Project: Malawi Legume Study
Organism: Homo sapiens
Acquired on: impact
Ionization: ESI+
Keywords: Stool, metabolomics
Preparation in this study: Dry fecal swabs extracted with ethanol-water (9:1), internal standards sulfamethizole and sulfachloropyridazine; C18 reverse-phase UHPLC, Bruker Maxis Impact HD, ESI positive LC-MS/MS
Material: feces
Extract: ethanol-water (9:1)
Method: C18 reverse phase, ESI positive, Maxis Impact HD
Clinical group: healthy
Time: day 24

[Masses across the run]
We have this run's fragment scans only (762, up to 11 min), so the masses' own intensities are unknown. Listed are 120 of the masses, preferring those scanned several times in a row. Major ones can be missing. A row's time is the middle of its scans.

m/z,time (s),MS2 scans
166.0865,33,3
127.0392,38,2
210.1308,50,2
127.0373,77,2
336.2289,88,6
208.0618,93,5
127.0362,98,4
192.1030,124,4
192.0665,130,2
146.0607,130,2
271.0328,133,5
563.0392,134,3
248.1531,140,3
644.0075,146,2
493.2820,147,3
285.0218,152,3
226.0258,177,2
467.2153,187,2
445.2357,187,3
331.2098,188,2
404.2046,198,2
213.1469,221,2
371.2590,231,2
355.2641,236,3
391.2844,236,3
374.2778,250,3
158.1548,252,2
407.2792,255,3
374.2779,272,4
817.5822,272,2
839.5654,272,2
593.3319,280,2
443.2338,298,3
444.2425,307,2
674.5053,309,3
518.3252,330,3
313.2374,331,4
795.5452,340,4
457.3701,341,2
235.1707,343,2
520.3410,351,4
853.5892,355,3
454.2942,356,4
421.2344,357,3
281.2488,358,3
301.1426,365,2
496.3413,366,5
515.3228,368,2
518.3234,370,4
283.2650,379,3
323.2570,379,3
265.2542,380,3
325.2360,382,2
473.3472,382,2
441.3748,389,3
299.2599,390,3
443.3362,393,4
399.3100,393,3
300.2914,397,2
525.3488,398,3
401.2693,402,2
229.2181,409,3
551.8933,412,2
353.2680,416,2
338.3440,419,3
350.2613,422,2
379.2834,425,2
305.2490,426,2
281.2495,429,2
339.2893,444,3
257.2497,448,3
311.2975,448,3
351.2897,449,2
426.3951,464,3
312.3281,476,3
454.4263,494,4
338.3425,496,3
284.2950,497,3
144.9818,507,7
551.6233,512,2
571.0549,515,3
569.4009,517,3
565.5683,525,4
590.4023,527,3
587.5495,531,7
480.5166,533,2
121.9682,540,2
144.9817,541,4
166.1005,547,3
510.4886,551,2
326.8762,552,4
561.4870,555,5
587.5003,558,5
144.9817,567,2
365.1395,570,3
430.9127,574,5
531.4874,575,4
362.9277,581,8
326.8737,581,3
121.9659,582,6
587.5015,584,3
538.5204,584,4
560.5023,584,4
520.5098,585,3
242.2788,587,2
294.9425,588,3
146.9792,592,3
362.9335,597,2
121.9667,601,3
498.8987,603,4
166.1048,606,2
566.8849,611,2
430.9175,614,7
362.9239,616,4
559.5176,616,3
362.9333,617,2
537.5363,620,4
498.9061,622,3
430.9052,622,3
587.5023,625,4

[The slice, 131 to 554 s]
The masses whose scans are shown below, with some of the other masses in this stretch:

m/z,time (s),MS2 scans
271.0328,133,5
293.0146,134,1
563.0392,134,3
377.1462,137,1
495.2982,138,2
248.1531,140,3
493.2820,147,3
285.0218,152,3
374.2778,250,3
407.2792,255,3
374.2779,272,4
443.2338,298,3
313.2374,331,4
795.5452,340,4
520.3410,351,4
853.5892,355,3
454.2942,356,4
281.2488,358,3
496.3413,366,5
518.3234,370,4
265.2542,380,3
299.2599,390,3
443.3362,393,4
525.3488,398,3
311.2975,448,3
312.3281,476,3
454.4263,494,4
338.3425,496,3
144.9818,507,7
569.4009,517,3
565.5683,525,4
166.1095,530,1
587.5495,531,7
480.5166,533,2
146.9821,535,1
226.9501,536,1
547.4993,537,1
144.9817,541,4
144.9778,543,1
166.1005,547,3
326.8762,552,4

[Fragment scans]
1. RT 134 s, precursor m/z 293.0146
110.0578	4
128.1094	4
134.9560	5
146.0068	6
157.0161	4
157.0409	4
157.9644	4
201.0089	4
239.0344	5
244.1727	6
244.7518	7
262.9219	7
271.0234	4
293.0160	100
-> Tentative composition C9H10N4NaO2S2+. A better scan would help confirm this.

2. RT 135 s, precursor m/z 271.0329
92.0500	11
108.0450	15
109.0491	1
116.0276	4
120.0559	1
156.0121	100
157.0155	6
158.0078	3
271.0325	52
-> C9H10N4O2S2, seen as [M+H]+. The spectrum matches sulfamethizole, Cc1nnc(NS(=O)(=O)c2ccc(N)cc2)s1 (MSI level 2). Compound class: Benzene and substituted derivatives.
Fragment ions: 92.0500 = C6H6N+ | 108.0450 = C6H6NO+ | 116.0276 = C3H6N3S+ | 156.0121 = C6H6NO2S+ | 271.0325 = C9H11N4O2S2+ (precursor)

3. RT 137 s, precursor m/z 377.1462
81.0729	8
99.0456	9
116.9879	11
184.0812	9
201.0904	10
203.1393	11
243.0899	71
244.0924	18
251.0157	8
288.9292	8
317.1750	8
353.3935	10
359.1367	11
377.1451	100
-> Tentatively Riboflavin, Cc1cc2nc3c(=O)[nH]c(=O)nc-3n(CC(O)C(O)C(O)CO)c2cc1C (C17H20N4O6, [M+H]+).

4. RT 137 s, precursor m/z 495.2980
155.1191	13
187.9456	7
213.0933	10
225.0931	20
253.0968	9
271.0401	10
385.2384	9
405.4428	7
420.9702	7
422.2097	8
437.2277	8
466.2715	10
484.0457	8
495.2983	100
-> Composition C28H39N4O4+; not identified further. A better scan would help confirm this.

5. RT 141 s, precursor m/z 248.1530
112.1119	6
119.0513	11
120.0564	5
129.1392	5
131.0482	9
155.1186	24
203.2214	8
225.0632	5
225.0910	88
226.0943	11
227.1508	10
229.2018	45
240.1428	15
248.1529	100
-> Small ions: 129.1392 C7H17N2+, 112.1119 C7H14N+. No formula scored well. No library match.

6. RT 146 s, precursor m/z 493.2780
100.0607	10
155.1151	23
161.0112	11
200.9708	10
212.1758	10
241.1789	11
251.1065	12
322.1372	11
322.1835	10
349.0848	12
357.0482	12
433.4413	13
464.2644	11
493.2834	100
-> Tentative composition C28H37N4O4+. A better scan would help confirm this.

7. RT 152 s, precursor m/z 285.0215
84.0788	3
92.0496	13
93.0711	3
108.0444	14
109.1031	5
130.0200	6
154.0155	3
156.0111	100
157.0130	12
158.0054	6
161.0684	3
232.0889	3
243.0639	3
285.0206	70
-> Likely Sulfachloropyridazine, Nc1ccc(S(=O)(=O)Nc2ccc(Cl)nn2)cc1 (C10H9ClN4O2S, [M+H]+). Class: Benzene and substituted derivatives.
Chance of each structure for C10H9ClN4O2S [M+H]+: Sulfachloropyridazine, Nc1ccc(S(=O)(=O)Nc2ccc(Cl)nn2)cc1: 86% | Sulfaclozine, Nc1ccc(S(=O)(=O)Nc2cncc(Cl)n2)cc1: 4% | something else: 10%
Fragment ions: 92.0496 = C6H6N+ | 108.0444 = C6H6NO+ | 156.0111 = C6H6NO2S+ | 285.0206 = C10H10ClN4O2S+ (precursor)

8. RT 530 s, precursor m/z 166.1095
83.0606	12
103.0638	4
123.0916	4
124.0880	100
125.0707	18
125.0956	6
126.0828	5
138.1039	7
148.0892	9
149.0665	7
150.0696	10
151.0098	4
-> Tentative formulas, best first: C7H12N5+, score 0.64. If right, neutral C7H11N5, [M+H]+. Under C7H12N5+: assigned product ions: 124.0880 C6H10N3+, 83.0606 C4H7N2+. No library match.

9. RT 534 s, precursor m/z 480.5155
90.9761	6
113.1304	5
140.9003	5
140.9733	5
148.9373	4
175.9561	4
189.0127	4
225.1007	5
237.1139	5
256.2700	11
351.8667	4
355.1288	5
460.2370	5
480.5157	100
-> Tentative composition C32H66NO+. A better scan would help confirm this.

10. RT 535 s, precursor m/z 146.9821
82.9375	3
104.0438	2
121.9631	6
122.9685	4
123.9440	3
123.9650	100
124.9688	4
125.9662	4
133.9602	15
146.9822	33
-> Likely inorganic or metal-containing ion.

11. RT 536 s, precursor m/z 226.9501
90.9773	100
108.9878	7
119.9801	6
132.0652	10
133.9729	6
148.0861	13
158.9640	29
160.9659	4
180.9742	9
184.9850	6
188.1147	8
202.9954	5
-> Likely salt cluster ion. A better scan would help confirm this.

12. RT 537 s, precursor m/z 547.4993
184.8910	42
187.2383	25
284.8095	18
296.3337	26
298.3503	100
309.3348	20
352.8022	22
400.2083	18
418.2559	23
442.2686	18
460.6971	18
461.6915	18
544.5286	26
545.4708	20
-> No formula scored well. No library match.

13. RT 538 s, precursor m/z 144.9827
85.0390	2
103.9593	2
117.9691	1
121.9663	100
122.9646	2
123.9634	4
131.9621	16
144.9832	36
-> Likely inorganic or metal-containing ion.

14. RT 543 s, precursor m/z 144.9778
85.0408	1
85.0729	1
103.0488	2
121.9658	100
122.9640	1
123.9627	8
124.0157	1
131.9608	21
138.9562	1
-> Likely inorganic or metal-containing ion.

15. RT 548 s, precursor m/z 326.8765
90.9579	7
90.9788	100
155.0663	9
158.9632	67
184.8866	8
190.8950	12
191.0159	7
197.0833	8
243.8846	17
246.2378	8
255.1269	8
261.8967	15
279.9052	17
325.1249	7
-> Probably not a sample metabolite as such: salt cluster ion, C2H4O4Cl2F3Na3K+. A better scan would help confirm this.

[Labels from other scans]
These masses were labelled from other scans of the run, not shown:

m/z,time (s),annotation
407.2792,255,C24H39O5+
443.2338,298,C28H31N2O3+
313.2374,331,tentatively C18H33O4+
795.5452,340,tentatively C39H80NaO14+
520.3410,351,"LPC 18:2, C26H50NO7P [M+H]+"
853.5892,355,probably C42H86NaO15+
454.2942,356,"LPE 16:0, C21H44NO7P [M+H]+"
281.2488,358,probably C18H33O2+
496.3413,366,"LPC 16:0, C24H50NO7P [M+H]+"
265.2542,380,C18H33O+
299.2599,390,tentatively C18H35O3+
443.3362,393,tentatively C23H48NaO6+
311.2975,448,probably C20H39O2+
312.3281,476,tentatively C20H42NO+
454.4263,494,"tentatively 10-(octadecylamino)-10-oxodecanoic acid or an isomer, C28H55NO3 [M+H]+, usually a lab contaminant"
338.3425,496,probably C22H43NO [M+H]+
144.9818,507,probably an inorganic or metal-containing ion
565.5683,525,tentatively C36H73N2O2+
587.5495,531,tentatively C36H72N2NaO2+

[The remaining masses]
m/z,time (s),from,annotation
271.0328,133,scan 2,"putatively sulfamethizole, C9H10N4O2S2 [M+H]+, often an added standard"
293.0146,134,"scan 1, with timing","probably [M+Na]+ of the molecule that gives 271.0328 (putatively sulfamethizole), often an added standard"
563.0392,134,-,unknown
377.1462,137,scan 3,"tentatively Riboflavin, C17H20N4O6 [M+H]+"
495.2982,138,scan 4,probably C28H39N4O4+
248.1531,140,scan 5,unknown
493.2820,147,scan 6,tentatively C28H37N4O4+
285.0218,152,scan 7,"likely Sulfachloropyridazine, C10H9ClN4O2S [M+H]+, often an added standard"
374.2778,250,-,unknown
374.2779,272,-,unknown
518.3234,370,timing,probably [M+Na]+ of the molecule that gives 496.3413 (LPC 16:0)
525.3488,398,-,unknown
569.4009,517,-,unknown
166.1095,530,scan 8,unknown
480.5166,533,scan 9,tentatively C32H66NO+
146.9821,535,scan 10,probably an inorganic or metal-containing ion
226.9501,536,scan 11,probably a salt cluster ion
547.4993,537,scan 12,unknown
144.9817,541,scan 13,probably an inorganic or metal-containing ion
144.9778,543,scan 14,probably an inorganic or metal-containing ion
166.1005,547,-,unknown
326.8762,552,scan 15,probably a salt cluster ion

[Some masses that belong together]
- At 133 s, 2 masses probably come from one molecule, putatively sulfamethizole (C9H10N4O2S2), often an added standard: 271.0328 [M+H]+ and 293.0146 [M+Na]+.
- At 366 s, 2 masses probably come from one molecule, LPC 16:0 (C24H50NO7P): 496.3413 [M+H]+ and 518.3234 [M+Na]+.